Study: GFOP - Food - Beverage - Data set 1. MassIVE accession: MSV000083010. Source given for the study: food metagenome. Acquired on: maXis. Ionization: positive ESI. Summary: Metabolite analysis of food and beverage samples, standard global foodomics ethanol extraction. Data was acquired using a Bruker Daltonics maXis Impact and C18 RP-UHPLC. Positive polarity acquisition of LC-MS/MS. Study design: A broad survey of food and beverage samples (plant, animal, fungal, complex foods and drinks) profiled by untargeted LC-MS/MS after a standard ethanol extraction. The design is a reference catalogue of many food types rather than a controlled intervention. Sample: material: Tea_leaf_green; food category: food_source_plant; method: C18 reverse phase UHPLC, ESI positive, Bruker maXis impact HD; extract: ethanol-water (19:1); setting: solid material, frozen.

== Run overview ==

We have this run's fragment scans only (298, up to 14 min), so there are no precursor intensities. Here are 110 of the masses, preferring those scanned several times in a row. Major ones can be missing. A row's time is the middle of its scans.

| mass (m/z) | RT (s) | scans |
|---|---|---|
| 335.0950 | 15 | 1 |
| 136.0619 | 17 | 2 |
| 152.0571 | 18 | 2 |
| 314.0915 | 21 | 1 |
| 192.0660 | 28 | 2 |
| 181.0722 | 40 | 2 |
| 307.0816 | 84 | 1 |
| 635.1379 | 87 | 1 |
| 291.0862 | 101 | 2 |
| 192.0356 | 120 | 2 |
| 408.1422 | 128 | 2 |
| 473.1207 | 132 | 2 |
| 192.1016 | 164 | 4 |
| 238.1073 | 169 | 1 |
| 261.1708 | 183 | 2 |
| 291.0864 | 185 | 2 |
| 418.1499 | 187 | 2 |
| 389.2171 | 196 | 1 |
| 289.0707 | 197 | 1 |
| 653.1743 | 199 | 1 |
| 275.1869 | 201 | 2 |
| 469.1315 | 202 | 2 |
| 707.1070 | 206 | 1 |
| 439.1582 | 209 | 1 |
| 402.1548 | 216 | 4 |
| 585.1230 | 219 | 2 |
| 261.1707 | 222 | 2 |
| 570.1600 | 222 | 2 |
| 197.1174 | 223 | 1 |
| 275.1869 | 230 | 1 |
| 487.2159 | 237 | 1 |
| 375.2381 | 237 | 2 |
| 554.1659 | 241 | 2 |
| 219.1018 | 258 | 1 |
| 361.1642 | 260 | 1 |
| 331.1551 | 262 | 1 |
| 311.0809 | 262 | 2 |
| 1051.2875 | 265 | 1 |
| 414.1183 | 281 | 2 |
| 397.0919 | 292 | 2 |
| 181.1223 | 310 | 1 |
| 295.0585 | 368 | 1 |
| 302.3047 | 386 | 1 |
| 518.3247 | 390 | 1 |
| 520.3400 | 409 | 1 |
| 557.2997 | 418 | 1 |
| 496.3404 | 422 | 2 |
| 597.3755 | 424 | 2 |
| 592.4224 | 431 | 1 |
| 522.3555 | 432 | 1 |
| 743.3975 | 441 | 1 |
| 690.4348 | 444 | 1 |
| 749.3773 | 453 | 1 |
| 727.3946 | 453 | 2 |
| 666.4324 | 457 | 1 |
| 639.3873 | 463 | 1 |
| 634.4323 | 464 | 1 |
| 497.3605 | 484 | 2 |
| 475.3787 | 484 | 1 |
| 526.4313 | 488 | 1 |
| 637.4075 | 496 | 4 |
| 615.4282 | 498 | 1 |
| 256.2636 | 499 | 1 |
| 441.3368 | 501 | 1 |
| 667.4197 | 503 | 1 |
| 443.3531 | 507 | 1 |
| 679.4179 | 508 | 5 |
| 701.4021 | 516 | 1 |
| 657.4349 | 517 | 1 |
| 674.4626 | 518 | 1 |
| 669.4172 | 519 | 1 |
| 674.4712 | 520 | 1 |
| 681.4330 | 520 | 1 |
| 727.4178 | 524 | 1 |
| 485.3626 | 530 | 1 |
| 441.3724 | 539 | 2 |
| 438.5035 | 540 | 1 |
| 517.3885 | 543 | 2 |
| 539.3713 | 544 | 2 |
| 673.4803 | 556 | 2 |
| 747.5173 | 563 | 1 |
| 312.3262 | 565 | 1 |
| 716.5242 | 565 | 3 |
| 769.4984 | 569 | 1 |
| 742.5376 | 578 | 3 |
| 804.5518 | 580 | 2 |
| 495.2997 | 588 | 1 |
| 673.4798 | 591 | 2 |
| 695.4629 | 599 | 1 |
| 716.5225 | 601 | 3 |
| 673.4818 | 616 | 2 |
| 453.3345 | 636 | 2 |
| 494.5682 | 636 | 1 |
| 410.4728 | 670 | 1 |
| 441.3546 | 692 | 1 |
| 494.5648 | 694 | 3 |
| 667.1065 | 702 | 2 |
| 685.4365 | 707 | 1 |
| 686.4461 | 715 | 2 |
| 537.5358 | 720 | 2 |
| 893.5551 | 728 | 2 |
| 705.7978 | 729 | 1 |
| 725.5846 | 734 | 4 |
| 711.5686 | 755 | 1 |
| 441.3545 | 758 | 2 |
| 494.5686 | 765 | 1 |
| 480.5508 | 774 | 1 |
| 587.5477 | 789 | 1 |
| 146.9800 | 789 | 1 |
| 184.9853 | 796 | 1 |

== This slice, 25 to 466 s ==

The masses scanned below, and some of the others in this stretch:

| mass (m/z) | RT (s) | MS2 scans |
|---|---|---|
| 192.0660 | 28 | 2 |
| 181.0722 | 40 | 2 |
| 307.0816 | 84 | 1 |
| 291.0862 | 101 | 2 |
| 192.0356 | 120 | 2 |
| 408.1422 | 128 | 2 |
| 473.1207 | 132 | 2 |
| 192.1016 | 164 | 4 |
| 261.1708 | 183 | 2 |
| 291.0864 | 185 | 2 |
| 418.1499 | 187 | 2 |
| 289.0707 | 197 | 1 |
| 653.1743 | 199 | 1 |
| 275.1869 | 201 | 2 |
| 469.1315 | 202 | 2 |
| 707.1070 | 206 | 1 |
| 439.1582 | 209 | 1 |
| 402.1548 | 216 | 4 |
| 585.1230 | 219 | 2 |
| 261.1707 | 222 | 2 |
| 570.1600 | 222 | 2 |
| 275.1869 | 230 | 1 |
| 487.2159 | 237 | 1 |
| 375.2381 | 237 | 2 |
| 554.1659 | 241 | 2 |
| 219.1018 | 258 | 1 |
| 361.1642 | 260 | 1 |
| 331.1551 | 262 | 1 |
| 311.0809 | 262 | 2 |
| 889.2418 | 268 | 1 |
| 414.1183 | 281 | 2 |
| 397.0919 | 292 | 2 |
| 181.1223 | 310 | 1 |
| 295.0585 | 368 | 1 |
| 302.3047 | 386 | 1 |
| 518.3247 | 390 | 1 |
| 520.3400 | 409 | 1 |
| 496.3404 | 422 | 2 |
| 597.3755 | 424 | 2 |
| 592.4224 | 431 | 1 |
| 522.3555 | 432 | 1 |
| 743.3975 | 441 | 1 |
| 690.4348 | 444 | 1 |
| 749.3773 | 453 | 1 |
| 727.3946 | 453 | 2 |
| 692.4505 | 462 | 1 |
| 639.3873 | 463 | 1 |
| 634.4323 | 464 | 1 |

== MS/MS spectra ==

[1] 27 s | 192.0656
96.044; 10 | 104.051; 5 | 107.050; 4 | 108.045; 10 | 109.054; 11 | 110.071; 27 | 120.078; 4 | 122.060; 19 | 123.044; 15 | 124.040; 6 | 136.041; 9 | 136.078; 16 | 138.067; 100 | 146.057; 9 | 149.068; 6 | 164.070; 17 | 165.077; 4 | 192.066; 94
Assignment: Tentative composition C10H10NO3+.

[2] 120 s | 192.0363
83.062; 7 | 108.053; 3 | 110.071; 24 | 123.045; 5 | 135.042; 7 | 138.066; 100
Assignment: No confident formula. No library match.

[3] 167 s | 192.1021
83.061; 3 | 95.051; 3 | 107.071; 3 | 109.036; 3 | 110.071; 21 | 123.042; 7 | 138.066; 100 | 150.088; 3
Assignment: Tentative composition C11H14NO2+. A better scan would help confirm this.

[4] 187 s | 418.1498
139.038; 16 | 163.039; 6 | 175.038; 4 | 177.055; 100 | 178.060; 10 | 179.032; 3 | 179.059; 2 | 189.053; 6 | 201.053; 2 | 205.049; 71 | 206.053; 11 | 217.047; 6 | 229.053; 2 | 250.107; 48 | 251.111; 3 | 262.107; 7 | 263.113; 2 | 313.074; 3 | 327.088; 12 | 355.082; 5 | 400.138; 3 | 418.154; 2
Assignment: Likely CCN1C(=O)CCC1c1c(O)cc(O)c2c1OC(c1cc(O)c(O)c(O)c1)C(O)C2 (C21H23NO8, [M+H]+). Confidence 0.70. Class: Flavonoids.
Annotated peaks: 163.039 = C9H7O3+; 177.055 = C10H9O3+; 250.107 = C13H16NO4+; 262.107 = C14H16NO4+; 327.088 = C18H15O6+ (C3H9NO2 lost); 355.082 = C19H15O7+; 418.154 = precursor
Possible structures for C21H23NO8 [M+H]+ (probability): CCN1C(=O)CCC1c1c(O)cc(O)c2c1OC(c1cc(O)c(O)c(O)c1)C(O)C2, p=0.70; none of these, p=0.30

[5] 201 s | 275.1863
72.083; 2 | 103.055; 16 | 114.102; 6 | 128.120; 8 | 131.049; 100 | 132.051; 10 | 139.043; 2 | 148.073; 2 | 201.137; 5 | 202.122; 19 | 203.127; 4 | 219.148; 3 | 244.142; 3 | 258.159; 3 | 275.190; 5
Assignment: Likely formula C15H22N4O ([M+H]+, ion C15H23N4O+). Confidence 0.91. Class: Cinnamic acids and derivatives. A better scan would help confirm this.
Annotated peaks: 103.055 = C8H7+; 114.102 = C5H12N3+; 131.049 = C9H7O+; 202.122 = C13H16NO+ (C2H7N3 lost); 275.190 = precursor
Possible structures for C15H22N4O [M+H]+ (probability): CNC(=N)NCCCCNC(=O)C=Cc1ccccc1 (in silico), p=0.16; none of these, p=0.84

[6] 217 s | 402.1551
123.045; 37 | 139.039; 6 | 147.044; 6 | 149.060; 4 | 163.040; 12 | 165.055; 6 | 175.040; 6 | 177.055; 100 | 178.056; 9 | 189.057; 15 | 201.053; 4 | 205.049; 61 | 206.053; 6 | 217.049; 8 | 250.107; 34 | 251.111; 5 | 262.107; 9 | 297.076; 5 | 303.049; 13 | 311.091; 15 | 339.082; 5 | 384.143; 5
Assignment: Likely Puerins I-IV, CCN1C(=O)CCC1c1c(O)cc(O)c2c1OC(c1ccc(O)c(O)c1)C(O)C2 (C21H23NO7, [M+H]+). Confidence 0.89. Class: Flavonoids.
Annotated peaks: 139.039 = C7H7O3+; 147.044 = C9H7O2+; 163.040 = C9H7O3+; 165.055 = C9H9O3+; 175.040 = C10H7O3+; 177.055 = C10H9O3+; 205.049 = C11H9O4+; 217.049 = C12H9O4+; 250.107 = C13H16NO4+; 262.107 = C14H16NO4+; 297.076 = C17H13O5+; 303.049 = C15H11O7+ (C6H13N lost); 311.091 = C18H15O5+ (C3H9NO2 lost); 384.143 = C21H22NO6+ (H2O lost)
Possible structures for C21H23NO7 [M+H]+ (probability): Puerins I-IV, CCN1C(=O)CCC1c1c(O)cc(O)c2c1OC(c1ccc(O)c(O)c1)C(O)C2, p=0.89; none of these, p=0.11

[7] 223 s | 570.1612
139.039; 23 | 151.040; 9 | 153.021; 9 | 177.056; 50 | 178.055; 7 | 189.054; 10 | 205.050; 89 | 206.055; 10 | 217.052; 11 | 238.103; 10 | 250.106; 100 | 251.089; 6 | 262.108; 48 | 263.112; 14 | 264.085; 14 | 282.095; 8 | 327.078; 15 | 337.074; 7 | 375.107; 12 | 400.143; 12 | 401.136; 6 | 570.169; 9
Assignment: Likely Purines V-VIII gallate, CCN1C(=O)CCC1c1c(O)cc(O)c2c1OC(c1cc(O)c(O)c(O)c1)C(OC(=O)c1cc(O)c(O)c(O)c1)C2 (C28H27NO12, [M+H]+).

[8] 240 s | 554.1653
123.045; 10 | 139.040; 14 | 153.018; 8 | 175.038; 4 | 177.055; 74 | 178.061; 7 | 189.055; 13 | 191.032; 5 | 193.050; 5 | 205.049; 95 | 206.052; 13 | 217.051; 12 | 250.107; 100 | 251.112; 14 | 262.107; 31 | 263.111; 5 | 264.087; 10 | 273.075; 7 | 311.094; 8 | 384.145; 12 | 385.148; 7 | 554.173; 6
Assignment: Level 3: C28H27NO11 | [M+H]+ | Purines I-IV gallate or isomer | CCN1C(=O)CCC1c1c(O)cc(O)c2c1OC(c1ccc(O)c(O)c1)C(OC(=O)c1cc(O)c(O)c(O)c1)C2.
Annotated peaks: 123.045 = C7H7O2+; 153.018 = C7H5O4+; 177.055 = C10H9O3+; 189.055 = C11H9O3+; 205.049 = C11H9O4+; 250.107 = C13H16NO4+; 262.107 = C14H16NO4+; 384.145 = C21H22NO6+; 554.173 = precursor

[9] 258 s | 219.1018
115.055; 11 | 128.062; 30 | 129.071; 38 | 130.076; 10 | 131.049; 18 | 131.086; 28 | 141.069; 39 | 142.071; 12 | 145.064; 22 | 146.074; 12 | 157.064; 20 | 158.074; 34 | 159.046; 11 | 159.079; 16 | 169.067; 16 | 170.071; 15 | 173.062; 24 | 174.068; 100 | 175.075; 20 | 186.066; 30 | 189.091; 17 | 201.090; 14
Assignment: Tentative composition C13H15O3+. The call may need more than this one scan.

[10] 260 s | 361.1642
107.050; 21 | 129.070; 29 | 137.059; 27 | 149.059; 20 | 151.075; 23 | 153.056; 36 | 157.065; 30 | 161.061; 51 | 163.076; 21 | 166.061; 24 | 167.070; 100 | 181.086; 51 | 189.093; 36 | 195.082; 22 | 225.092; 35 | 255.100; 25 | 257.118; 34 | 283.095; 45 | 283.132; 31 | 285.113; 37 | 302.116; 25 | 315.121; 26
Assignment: Composition C20H25O6+; not identified further. Confidence 1.00.
Annotated peaks: 107.050 = C7H7O+; 129.070 = C10H9+; 137.059 = C8H9O2+; 149.059 = C9H9O2+; 151.075 = C9H11O2+; 157.065 = C11H9O+; 161.061 = C10H9O2+; 163.076 = C10H11O2+; 167.070 = C9H11O3+; 181.086 = C10H13O3+; 257.118 = C16H17O3+; 285.113 = C17H17O4+ (C3H8O2 lost); 302.116 = C17H18O5+•

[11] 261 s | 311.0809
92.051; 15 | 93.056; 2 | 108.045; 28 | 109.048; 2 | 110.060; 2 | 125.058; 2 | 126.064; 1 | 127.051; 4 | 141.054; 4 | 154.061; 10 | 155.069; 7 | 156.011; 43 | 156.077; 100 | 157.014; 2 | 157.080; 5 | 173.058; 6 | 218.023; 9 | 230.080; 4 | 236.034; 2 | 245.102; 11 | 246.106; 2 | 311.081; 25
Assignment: Likely Sulfadimethoxine, COc1cc(NS(=O)(=O)c2ccc(N)cc2)nc(OC)n1 (C12H14N4O4S, [M+H]+). Confidence 0.79. Class: Benzene and substituted derivatives.
Annotated peaks: 108.045 = C6H6NO+; 154.061 = C6H8N3O2+ from *Nc1cc(OC)nc(OC)n1; 156.011 = C6H6NO2S+ from *S(=O)(=O)c1ccc(N)cc1; 156.077 = C6H10N3O2+ from *Nc1cc(OC)nc(OC)n1; 218.023 = C6H8N3O4S+ from *S(=O)(=O)Nc1cc(OC)nc(OC)n1; 311.081 = precursor
Possible structures for C12H14N4O4S [M+H]+ (probability): Sulfadimethoxine, COc1cc(NS(=O)(=O)c2ccc(N)cc2)nc(OC)n1, p=0.79; sulphamoprine, COc1cc(OC)nc(NS(=O)(=O)c2ccc(N)cc2)n1, p=0.09; Sulfadoxine, COc1ncnc(NS(=O)(=O)c2ccc(N)cc2)c1OC, p=0.05; none of these, p=0.07

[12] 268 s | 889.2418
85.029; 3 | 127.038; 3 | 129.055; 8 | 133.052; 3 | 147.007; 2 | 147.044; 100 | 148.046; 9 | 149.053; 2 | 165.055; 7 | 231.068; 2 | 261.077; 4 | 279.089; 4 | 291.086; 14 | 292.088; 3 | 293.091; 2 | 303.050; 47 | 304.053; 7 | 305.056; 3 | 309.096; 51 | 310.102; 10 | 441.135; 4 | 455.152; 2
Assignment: Putatively camelliquercetiside C (C41H44O22, [M+H]+): CC1OC(OCC2OC(Oc3c(-c4ccc(O)c(O)c4)oc4cc(O)cc(O)c4c3=O)C(OC(=O)C=Cc3ccc(O)cc3)C(OC3OCC(O)C(O)C3O)C2O)C(O)C(O)C1O A positional isomer or stereoisomer could give the same spectrum. (Phenylpropanoids and polyketides > Flavonoids).
Annotated peaks: 129.055 = C6H9O3+; 147.044 = C9H7O2+; 165.055 = C9H9O3+; 261.077 = C14H13O5+; 291.086 = C15H15O6+; 303.050 = C15H11O7+; 441.135 = C27H21O6+

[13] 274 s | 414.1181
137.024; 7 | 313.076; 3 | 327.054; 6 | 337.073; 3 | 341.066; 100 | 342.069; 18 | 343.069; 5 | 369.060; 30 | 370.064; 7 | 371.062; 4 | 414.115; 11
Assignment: Mass differences fit C2H7N to 369.060. Formula candidates: C21H20NO8+ 0.89. Assuming C21H20NO8+: fragments: 369.060 C19H13O8+, 341.066 C18H13O7+, 137.024 C7H5O3+. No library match.

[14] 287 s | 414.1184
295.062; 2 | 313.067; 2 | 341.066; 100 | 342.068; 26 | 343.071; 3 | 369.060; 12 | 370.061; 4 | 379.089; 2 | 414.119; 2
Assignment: Tentative composition C21H20NO8+. Another ion of the same compound would help confirm this. Confidence 0.90.
Annotated peaks: 341.066 = C18H13O7+ (C3H7NO lost); 369.060 = C19H13O8+ (C2H7N lost); 414.119 = precursor

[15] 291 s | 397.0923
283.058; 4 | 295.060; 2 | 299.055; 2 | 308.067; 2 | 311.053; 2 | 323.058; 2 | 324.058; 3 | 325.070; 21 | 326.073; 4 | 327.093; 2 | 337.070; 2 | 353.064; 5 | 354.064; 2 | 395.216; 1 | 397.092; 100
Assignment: Composition C21H17O8+; not identified further. Confidence 0.97.
Annotated peaks: 295.060 = C17H11O5+; 299.055 = C16H11O6+ (C5H6O2 lost); 325.070 = C18H13O6+ (C3H4O2 lost); 337.070 = C19H13O6+ (C2H4O2 lost); 397.092 = precursor

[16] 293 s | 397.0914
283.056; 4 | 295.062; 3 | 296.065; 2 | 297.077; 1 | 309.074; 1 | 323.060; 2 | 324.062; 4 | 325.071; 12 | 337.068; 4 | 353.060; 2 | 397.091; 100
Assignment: Formula candidates: C18H17F3N2O3P+ 0.11. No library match.

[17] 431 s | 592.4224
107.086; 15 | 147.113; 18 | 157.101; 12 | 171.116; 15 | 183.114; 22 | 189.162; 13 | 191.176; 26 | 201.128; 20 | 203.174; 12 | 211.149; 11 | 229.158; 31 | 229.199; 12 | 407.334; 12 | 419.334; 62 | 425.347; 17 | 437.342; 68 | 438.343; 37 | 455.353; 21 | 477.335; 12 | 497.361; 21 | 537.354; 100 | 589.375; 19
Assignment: Fragments with one fitting formula: 171.116 C13H15+, 157.101 C12H13+, 147.113 C6H15N2O2+. No confident formula. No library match.

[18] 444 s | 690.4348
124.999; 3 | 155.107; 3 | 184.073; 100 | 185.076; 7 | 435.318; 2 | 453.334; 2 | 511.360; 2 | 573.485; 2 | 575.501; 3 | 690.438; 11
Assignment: Tentatively the lipid PS 29:2 (C35H64NO10P, [M+H]+). Confidence 0.55.
Annotated peaks: 184.073 = C5H15NO4P+; 690.438 = precursor

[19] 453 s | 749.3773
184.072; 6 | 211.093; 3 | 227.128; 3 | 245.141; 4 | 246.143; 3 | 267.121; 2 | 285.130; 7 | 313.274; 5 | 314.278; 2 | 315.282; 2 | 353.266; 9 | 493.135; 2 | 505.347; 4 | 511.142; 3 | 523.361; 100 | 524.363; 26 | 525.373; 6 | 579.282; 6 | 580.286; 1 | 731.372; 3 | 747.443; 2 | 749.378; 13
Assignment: Tentatively the lipid SQDG 25:1;O2 (C34H62O14S, [M+Na]+). Another ion of the same compound would help confirm this. Confidence 0.71.
Annotated peaks: 313.274 = C19H37O3+; 353.266 = C19H38NaO4+; 749.378 = precursor

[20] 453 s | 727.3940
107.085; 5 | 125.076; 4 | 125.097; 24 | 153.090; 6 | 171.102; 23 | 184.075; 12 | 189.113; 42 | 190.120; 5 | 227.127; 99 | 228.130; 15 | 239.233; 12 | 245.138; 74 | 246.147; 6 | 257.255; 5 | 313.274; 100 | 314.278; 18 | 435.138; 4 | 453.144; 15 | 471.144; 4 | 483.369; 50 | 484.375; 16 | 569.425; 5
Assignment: Elutes with scan 19, and together they fit one molecule, C34H62O14S, as [M+Na]+ there and [M+H]+ here. Tentatively the lipid SQDG 25:1;O2 (C34H62O14S, [M+H]+). Confidence 0.53.
Annotated peaks: 107.085 = C8H11+; 125.097 = C8H13O+; 153.090 = C9H13O2+; 171.102 = C9H15O3+; 189.113 = C9H17O4+; 227.127 = C12H19O4+; 245.138 = C12H21O5+; 313.274 = C19H37O3+; 453.144 = C18H29O11S+; 483.369 = C28H51O6+

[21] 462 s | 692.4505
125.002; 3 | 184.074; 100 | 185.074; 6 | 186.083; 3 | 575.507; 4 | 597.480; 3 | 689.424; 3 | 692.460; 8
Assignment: Tentative composition C35H67NO10P+.
Annotated peaks: 184.074 = C5H15NO4P+

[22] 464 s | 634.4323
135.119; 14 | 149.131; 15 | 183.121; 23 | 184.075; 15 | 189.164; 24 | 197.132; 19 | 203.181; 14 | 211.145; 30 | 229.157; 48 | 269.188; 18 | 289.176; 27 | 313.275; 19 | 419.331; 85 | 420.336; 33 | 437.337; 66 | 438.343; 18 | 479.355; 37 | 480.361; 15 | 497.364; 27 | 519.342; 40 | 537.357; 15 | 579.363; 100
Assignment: Composition C36H60NO8+; not identified further. Another ion of the same compound would help confirm this.

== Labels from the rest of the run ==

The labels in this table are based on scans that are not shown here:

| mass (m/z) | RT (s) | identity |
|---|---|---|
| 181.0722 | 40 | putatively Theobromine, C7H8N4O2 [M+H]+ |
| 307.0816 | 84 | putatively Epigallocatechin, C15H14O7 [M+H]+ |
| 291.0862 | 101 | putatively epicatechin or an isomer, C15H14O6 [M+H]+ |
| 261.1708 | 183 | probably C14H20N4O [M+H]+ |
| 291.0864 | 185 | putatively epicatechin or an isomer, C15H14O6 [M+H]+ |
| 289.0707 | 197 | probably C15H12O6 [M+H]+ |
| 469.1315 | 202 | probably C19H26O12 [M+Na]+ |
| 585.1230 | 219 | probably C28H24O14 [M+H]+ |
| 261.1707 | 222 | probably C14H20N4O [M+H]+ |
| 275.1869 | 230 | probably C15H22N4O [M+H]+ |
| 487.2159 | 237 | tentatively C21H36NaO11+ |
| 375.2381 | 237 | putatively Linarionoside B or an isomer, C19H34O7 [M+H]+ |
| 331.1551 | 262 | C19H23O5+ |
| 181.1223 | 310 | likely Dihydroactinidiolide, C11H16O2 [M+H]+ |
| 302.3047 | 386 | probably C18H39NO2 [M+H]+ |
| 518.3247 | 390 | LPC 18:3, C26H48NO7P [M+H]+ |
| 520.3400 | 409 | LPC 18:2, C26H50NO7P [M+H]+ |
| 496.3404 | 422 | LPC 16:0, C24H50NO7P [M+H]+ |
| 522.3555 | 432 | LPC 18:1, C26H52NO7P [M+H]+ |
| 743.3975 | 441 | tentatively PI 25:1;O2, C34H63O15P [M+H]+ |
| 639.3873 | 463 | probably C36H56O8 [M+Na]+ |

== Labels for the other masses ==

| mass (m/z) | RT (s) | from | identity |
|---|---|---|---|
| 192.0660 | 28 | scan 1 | tentatively C10H10NO3+ |
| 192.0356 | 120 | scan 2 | unknown |
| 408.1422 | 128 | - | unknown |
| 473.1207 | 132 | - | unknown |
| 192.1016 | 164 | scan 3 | tentatively C11H14NO2+ |
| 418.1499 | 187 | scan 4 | likely CCN1C(=O)CCC1c1c(O)cc(O)c2c1OC(c1cc(O)c(O)c(O)c1)C(O)C2, C21H23NO8 [M+H]+ |
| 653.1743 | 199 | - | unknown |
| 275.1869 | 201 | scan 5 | probably C15H22N4O [M+H]+ |
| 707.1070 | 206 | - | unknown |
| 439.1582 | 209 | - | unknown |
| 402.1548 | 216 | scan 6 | likely Puerins I-IV, C21H23NO7 [M+H]+ |
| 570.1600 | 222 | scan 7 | likely Purines V-VIII gallate, C28H27NO12 [M+H]+ |
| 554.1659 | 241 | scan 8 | tentatively Purines I-IV gallate or an isomer, C28H27NO11 [M+H]+ |
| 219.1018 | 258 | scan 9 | tentatively C13H15O3+ |
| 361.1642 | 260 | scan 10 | C20H25O6+ |
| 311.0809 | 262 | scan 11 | likely Sulfadimethoxine, C12H14N4O4S [M+H]+, often an added standard |
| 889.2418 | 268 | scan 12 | putatively camelliquercetiside C or an isomer, C41H44O22 [M+H]+ |
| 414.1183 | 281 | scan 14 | tentatively C21H20NO8+ |
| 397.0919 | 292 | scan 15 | C21H17O8+ |
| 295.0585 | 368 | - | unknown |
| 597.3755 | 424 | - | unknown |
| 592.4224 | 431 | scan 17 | unknown |
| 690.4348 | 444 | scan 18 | tentatively PS 29:2, C35H64NO10P [M+H]+ |
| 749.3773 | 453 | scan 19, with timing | probably [M+Na]+ of the molecule that gives 727.3946 (tentatively SQDG 25:1;O2) |
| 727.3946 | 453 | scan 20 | tentatively SQDG 25:1;O2, C34H62O14S [M+H]+ |
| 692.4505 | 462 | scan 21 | tentatively C35H67NO10P+ |
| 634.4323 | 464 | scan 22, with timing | probably [M+NH4]+ of the molecule that gives 639.3873 (C36H56O8) |

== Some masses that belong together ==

- At 453 s, 2 masses probably come from one molecule, tentatively SQDG 25:1;O2 (C34H62O14S): 727.3946 [M+H]+ and 749.3773 [M+Na]+.
- At 463 s, 2 masses probably come from one molecule, C36H56O8: 639.3873 [M+Na]+ and 634.4323 [M+NH4]+.